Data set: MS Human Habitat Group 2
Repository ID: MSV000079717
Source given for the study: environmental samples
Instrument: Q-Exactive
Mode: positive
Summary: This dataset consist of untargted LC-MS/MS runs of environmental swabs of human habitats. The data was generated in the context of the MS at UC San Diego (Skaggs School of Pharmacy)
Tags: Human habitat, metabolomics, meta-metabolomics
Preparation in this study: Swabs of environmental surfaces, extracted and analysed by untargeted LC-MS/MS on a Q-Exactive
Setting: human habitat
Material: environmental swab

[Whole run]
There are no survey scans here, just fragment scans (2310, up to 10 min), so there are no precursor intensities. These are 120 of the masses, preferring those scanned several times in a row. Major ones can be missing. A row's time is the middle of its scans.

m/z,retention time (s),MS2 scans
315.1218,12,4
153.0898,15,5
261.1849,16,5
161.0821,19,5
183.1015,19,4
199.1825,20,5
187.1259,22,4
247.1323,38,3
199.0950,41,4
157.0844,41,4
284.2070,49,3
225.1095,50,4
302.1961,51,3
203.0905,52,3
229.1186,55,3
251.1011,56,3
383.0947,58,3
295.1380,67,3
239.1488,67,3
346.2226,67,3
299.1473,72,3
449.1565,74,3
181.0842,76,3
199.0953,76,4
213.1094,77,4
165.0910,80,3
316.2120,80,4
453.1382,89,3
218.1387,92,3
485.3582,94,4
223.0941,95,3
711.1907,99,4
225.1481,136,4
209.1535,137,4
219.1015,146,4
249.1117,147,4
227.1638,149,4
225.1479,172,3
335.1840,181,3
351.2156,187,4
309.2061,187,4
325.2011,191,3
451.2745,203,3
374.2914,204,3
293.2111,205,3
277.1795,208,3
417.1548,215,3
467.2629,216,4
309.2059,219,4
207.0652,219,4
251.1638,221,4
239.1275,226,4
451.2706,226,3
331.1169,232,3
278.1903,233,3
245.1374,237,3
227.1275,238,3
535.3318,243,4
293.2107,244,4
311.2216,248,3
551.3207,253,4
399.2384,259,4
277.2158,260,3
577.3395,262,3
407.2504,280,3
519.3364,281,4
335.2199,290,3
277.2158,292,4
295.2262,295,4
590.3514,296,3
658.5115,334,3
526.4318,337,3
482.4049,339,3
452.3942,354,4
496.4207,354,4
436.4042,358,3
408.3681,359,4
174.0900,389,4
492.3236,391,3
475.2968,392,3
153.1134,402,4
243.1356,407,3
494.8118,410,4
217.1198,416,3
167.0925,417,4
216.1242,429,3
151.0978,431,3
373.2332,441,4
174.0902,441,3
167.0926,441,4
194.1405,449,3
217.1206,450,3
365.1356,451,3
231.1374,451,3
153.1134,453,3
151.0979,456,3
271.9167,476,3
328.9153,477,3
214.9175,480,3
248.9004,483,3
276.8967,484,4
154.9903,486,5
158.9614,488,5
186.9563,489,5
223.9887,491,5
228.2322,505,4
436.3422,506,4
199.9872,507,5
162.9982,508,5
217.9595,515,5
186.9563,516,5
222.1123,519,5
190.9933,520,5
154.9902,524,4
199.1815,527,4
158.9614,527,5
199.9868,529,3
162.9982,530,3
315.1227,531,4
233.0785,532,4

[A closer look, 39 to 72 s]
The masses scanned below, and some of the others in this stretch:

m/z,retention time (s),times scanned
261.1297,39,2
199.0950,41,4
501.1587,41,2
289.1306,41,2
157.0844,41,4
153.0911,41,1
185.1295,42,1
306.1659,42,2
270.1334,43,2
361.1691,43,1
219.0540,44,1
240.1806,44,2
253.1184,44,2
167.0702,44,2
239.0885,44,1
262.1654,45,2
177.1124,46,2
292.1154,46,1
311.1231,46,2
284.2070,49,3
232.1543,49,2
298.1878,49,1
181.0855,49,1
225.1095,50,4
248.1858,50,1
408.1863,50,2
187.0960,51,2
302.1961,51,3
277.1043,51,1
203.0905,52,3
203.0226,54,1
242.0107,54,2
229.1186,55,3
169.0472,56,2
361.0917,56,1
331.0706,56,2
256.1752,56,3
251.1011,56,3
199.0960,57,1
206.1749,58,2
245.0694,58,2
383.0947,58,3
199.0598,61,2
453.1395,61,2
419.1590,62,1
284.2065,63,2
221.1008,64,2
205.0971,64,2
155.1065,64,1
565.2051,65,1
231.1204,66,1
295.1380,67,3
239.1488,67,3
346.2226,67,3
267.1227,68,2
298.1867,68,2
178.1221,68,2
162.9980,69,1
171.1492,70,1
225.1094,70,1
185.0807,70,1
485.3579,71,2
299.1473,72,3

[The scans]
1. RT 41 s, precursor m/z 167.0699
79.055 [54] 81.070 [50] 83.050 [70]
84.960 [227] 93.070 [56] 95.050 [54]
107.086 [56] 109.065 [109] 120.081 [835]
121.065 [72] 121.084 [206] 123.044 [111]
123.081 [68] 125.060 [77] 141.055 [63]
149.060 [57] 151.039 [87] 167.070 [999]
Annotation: Low-mass fragments fit 141.055 C7H9O3+, 125.060 C7H9O2+, 123.044 C7H7O2+, 121.065 C8H9O+, 109.065 C7H9O+, 107.086 C8H11+, 95.050 C6H7O+, 93.070 C7H9+, 83.050 C5H7O+, 81.070 C6H9+, 79.055 C6H7+.

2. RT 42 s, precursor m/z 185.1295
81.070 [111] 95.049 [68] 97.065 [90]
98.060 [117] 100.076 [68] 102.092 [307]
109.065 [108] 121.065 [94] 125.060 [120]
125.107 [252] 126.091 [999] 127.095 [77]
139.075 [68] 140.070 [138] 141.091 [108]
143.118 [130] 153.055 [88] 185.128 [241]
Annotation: Likely formula C9H16N2O2 ([M+H]+, ion C9H17N2O2+).
Candidates for C9H16N2O2 [M+H]+, with the chance of each:
N-[3-(2-oxopyrrolidin-1-yl)propyl]acetamide, CC(=O)NCCCN1CCCC1=O (0.47)
something else (0.53)
Assigned peaks:
m/z 81.070 C6H9+
m/z 95.049 C6H7O+
m/z 97.065 C6H9O+
m/z 98.060 C5H8NO+
m/z 100.076 C5H10NO+
m/z 102.092 C5H12NO+
m/z 109.065 C7H9O+
m/z 121.065 C8H9O+
m/z 125.060 C7H9O2+
m/z 125.107 C7H13N2+
m/z 126.091 C7H12NO+
m/z 139.075 C8H11O2+
m/z 140.070 C7H10NO2+
m/z 141.091 C8H13O2+
m/z 143.118 C7H15N2O+
m/z 185.128 precursor

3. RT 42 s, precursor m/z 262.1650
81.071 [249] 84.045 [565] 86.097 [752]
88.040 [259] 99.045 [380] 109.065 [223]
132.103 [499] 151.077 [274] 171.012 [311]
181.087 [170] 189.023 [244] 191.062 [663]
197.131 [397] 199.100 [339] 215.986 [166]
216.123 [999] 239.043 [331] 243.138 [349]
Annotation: Likely formula C12H23NO5 ([M+H]+, ion C12H24NO5+).

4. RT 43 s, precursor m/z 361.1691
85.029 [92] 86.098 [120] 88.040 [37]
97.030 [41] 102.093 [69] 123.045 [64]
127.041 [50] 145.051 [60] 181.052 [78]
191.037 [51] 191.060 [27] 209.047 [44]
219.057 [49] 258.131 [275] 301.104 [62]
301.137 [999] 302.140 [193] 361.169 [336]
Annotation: Low-mass fragments fit 145.051 C7H5N4+, 85.029 C4H5O2+.

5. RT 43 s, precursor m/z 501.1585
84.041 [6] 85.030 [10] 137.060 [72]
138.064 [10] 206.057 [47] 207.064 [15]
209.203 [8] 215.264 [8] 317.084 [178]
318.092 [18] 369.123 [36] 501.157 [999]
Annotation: Tentatively COc1cc(OC)c(OC2OC(COC3OCC(O)(CO)C3O)C(O)C(O)C2O)c(OC)c1 or a related isomer (C20H30O13, [M+Na]+). Class: Organooxygen compounds.
Assigned peaks:
m/z 137.060 C8H9O2+
m/z 206.057 C11H10O4+•
m/z 317.084 C11H18NaO9+
m/z 501.157 precursor

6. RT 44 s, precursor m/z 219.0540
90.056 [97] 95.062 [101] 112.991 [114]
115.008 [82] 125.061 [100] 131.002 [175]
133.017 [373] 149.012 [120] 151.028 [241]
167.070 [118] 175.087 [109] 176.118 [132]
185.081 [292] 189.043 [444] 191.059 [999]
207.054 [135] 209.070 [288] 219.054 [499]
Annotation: Precursor loses CO to 191.059, CH2O to 189.043. Low-mass fragments fit 90.056 C3H8NO2+.

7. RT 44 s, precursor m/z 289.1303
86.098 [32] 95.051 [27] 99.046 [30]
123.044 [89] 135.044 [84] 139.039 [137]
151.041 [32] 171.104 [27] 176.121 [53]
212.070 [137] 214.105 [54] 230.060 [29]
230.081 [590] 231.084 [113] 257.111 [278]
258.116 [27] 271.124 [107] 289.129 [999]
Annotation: Best ion formula, uncertain: C14H17N4O3+. A better scan would help confirm this.
Assigned peaks:
m/z 123.044 C7H7O2+
m/z 135.044 C8H7O2+
m/z 139.039 C7H7O3+
m/z 212.070 C13H10NO2+
m/z 230.081 C13H12NO3+
m/z 289.129 precursor

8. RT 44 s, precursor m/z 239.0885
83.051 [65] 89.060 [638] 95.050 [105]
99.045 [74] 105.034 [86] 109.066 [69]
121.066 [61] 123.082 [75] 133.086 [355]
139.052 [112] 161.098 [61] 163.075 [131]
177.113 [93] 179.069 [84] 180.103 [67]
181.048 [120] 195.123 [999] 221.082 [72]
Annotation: Low-mass fragments fit 133.086 C6H13O3+, 95.050 C6H7O+, 89.060 C4H9O2+. Possible markers: 133.086 (polyethylene glycol unit), 89.060 (polyethylene glycol unit).

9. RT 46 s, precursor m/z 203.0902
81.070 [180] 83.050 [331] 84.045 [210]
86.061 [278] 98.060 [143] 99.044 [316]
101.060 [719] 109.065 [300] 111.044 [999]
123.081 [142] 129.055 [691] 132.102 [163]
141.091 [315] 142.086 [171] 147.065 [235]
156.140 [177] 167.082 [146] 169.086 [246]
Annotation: Low-mass fragments fit 142.086 C7H12NO2+, 141.091 C8H13O2+, 129.055 C6H9O3+, 111.044 C6H7O2+, 109.065 C7H9O+, 101.060 C5H9O2+, 99.044 C5H7O2+, 98.060 C5H8NO+, 86.061 C4H8NO+, 84.045 C4H6NO+, 83.050 C5H7O+, 81.070 C6H9+. Possible markers: 84.045 (glutamate or glutamine fragment).

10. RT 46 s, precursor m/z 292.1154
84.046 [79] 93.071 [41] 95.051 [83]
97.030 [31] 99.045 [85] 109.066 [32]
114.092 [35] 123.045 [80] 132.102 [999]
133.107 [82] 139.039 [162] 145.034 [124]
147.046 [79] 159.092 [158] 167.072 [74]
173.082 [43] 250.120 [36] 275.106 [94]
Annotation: Low-mass fragments fit 159.092 C10H11N2+, 139.039 C7H7O3+, 132.102 C6H14NO2+. Possible markers: 159.092 (tryptophan immonium).

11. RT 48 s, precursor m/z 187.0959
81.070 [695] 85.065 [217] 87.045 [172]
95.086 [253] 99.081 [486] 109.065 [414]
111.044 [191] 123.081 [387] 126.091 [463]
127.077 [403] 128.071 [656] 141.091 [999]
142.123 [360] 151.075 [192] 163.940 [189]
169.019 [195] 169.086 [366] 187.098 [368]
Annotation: Precursor loses H2O to 169.086, 2 H2O to 151.075, CH2O2 to 141.091. Low-mass fragments fit 141.091 C8H13O2+, 128.071 C6H10NO2+, 126.091 C7H12NO+, 111.044 C6H7O2+, 109.065 C7H9O+, 99.081 C6H11O+, 95.086 C7H11+, 87.045 C4H7O2+, 85.065 C5H9O+, 81.070 C6H9+.

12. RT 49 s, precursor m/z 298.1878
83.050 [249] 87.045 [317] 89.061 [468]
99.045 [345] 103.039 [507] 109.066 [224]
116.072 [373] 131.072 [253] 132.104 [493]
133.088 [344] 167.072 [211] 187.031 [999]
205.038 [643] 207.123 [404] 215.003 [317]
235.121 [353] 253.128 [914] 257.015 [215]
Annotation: No confident match or formula.

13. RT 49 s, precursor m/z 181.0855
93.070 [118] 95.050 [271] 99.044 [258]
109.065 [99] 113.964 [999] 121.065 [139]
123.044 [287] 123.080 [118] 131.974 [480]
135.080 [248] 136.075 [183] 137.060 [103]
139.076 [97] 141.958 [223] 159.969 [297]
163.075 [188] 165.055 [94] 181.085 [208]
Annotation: Best ion formula, uncertain: C10H13O3+.

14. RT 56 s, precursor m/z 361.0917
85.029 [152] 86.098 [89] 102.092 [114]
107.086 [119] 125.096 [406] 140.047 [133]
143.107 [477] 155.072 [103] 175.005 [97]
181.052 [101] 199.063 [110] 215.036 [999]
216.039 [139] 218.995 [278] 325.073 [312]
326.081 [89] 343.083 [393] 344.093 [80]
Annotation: Low-mass fragments fit 143.107 C8H15O2+, 125.096 C8H13O+, 107.086 C8H11+, 102.092 C5H12NO+, 85.029 C4H5O2+.

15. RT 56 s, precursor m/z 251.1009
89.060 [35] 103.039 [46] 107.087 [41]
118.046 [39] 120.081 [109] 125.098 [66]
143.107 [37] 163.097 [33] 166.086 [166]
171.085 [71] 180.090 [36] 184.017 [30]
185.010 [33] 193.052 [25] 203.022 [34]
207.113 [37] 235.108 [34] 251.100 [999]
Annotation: Best ion formula, uncertain: C10H16N2NaO4+. A better scan would help confirm this.

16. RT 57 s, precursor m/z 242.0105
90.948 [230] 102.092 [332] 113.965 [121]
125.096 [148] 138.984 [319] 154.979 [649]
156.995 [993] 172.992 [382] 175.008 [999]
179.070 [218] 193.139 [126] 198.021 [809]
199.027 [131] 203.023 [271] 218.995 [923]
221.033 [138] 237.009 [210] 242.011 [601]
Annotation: Reads as iron adduct ion (FeC8H12NO4+).

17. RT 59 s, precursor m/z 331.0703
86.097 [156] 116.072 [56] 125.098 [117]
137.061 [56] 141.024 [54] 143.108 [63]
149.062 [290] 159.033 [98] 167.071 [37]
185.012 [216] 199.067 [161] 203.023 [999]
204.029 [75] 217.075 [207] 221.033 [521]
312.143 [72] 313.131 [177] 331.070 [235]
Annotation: Precursor loses C6H10O4 to 185.012. Low-mass fragments fit 86.097 C5H12N+. Possible markers: 86.097 (leucine or isoleucine immonium).

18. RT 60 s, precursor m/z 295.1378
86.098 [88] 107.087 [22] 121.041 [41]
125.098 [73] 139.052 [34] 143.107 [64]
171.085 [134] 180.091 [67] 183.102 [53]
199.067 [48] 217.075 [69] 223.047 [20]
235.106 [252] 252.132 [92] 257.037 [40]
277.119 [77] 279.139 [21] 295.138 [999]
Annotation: Best ion formula, uncertain: C11H20N4NaO4+.
Assigned peaks:
m/z 143.107 C8H15O2+
m/z 171.085 C4H12N4NaO2+
m/z 235.106 C10H16N2NaO3+
m/z 252.132 C10H19N3NaO3+
m/z 295.138 precursor

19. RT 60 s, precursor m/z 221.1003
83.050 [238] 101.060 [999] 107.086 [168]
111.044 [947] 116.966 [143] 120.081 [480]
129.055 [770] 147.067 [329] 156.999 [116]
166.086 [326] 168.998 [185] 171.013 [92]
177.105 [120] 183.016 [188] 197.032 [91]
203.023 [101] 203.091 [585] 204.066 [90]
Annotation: Precursor loses H2O to 203.091. Low-mass fragments fit 129.055 C6H9O3+, 107.086 C8H11+, 83.050 C5H7O+.

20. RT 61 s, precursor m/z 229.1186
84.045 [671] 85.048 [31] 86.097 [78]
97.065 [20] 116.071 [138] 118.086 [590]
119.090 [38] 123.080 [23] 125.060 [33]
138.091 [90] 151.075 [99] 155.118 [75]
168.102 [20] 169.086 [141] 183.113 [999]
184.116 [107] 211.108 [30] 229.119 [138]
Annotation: Level 3: C10H16N2O4 | [M+H]+ | Pyroglutamylvaline or isomer | CC(C)C(NC(=O)C1CCC(=O)N1)C(=O)O. Class: Organic acids and derivatives / Carboxylic acids and derivatives.
Assigned peaks:
m/z 84.045 C4H6NO+
m/z 86.097 C5H12N+
m/z 116.071 C5H10NO2+
m/z 118.086 C5H12NO2+
m/z 138.091 C8H12NO+
m/z 155.118 C8H15N2O+
m/z 183.113 C9H15N2O2+
m/z 211.108 C10H15N2O3+
m/z 229.119 precursor

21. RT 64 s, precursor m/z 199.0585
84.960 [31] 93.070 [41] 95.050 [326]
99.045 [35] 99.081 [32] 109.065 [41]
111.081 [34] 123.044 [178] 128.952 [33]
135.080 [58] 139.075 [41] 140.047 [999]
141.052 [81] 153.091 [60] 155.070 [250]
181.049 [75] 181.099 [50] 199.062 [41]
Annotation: Low-mass fragments fit 155.070 C8H11O3+, 123.044 C7H7O2+, 95.050 C6H7O+.

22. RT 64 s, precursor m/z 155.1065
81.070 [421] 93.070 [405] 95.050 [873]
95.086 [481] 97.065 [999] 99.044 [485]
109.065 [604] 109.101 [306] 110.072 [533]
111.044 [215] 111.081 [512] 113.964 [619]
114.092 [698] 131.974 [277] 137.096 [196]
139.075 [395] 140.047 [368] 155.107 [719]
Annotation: Likely formula C9H14O2 ([M+H]+, ion C9H15O2+).
Assigned peaks:
m/z 81.070 C6H9+
m/z 93.070 C7H9+
m/z 95.050 C6H7O+
m/z 95.086 C7H11+
m/z 97.065 C6H9O+
m/z 99.044 C5H7O2+
m/z 109.065 C7H9O+
m/z 109.101 C8H13+
m/z 111.044 C6H7O2+
m/z 111.081 C7H11O+
m/z 137.096 C9H13O+
m/z 139.075 C8H11O2+
m/z 155.107 precursor

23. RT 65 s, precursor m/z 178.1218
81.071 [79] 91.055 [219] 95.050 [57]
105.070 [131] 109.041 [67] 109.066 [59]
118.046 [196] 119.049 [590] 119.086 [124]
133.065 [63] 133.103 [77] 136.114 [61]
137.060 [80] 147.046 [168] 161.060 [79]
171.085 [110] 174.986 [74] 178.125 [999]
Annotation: Precursor loses C2H7N to 133.065, C3H9N to 119.049. Low-mass fragments fit 119.086 C9H11+, 105.070 C8H9+, 91.055 C7H7+. Possible markers: 91.055 (benzyl or tropylium).

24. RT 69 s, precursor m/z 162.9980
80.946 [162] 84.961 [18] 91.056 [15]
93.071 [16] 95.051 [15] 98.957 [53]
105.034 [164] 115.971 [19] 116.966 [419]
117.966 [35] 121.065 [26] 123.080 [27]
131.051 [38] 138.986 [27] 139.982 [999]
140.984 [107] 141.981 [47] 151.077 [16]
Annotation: Likely inorganic or metal-containing ion.

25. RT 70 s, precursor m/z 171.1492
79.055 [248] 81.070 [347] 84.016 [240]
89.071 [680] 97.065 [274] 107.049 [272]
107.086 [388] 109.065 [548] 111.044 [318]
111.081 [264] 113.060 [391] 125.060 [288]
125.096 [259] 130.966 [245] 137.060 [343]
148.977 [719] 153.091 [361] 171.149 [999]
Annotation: Best ion formula, uncertain: C9H19N2O+. The call may need more than this one scan. Much of the strong signal is not assigned to this ion.

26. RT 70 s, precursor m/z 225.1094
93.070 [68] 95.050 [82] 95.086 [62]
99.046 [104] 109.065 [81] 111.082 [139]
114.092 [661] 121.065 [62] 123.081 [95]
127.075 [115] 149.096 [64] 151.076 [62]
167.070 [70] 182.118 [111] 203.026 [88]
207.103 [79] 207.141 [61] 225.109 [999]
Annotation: Best ion formula, uncertain: C10H18NaO4+.

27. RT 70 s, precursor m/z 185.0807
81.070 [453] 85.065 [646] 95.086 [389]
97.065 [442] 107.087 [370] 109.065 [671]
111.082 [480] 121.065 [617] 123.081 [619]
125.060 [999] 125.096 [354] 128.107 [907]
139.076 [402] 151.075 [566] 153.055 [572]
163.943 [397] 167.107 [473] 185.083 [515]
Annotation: Precursor loses CH4O to 153.055, CH2O2 to 139.076, C2H4O2 to 125.060, CH2O2 + H2O to 121.065. Low-mass fragments fit 153.055 C8H9O3+, 139.076 C8H11O2+, 125.096 C8H13O+, 125.060 C7H9O2+, 121.065 C8H9O+, 109.065 C7H9O+, 97.065 C6H9O+, 95.086 C7H11+, 85.065 C5H9O+, 81.070 C6H9+.

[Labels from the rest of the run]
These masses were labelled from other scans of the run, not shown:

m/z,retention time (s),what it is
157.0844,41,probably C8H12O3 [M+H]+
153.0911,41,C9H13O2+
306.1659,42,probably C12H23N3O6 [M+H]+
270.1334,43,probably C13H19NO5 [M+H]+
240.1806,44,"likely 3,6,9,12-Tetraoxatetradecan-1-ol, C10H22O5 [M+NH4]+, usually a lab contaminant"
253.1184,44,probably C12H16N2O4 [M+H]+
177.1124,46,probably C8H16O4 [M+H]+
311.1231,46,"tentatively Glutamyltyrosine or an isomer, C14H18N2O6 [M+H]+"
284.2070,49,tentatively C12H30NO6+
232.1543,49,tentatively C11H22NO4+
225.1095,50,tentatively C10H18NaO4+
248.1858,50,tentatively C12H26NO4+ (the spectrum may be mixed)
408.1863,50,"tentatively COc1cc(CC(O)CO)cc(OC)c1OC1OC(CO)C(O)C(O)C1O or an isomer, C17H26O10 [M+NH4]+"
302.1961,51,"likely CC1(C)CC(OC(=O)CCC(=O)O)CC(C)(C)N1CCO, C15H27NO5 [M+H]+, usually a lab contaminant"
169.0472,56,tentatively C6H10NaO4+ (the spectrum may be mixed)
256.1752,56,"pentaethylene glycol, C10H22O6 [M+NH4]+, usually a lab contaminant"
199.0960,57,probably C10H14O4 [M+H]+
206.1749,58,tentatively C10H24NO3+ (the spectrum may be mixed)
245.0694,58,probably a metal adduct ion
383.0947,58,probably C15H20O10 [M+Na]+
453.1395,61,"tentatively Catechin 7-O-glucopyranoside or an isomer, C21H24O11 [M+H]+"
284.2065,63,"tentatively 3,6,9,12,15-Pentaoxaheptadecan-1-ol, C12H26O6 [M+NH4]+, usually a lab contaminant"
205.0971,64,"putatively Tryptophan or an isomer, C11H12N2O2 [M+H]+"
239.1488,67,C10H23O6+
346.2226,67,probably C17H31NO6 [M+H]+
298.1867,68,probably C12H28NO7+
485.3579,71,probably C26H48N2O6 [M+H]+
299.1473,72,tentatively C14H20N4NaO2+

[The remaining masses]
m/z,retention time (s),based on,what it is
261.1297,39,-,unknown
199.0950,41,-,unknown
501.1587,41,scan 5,"tentatively COc1cc(OC)c(OC2OC(COC3OCC(O)(CO)C3O)C(O)C(O)C2O)c(OC)c1 or an isomer, C20H30O13 [M+Na]+"
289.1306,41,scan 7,tentatively C14H17N4O3+
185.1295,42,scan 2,probably C9H16N2O2 [M+H]+
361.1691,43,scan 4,unknown
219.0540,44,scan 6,unknown
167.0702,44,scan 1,unknown
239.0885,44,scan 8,unknown
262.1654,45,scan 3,probably C12H23NO5 [M+H]+
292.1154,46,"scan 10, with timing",probably [M+Na]+ of the molecule that gives 270.1334 (C13H19NO5)
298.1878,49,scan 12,unknown
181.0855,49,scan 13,tentatively C10H13O3+
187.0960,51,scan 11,unknown
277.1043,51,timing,"probably [M+K]+ of the molecule that gives 256.1752 (pentaethylene glycol), usually a lab contaminant"
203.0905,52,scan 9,unknown
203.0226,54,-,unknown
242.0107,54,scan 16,probably an iron adduct ion
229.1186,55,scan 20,"tentatively Pyroglutamylvaline or an isomer, C10H16N2O4 [M+H]+"
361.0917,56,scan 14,unknown
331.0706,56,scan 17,unknown
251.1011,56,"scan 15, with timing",probably [M+Na]+ of the molecule that gives 229.1186 (tentatively Pyroglutamylvaline or an isomer)
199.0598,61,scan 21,unknown
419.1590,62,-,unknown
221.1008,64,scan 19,unknown
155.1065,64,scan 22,probably C9H14O2 [M+H]+
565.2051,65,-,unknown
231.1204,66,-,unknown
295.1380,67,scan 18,tentatively C11H20N4NaO4+
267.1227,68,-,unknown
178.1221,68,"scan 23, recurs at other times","unknown (perhaps background, or a peak's tail)"
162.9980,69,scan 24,probably an inorganic or metal-containing ion
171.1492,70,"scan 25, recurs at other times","tentatively C9H19N2O+ (the spectrum may be mixed) (perhaps background, or a peak's tail)"
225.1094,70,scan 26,tentatively C10H18NaO4+
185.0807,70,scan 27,unknown

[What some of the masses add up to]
- At 43 s, 2 masses probably come from one molecule, C13H19NO5: 270.1334 [M+H]+ and 292.1154 [M+Na]+.
- At 55 s, 2 masses probably come from one molecule, tentatively Pyroglutamylvaline or an isomer (C10H16N2O4): 229.1186 [M+H]+ and 251.1011 [M+Na]+.
- At 56 s, 2 masses probably come from one molecule, pentaethylene glycol (C10H22O6), usually a lab contaminant: 256.1752 [M+NH4]+ and 277.1043 [M+K]+.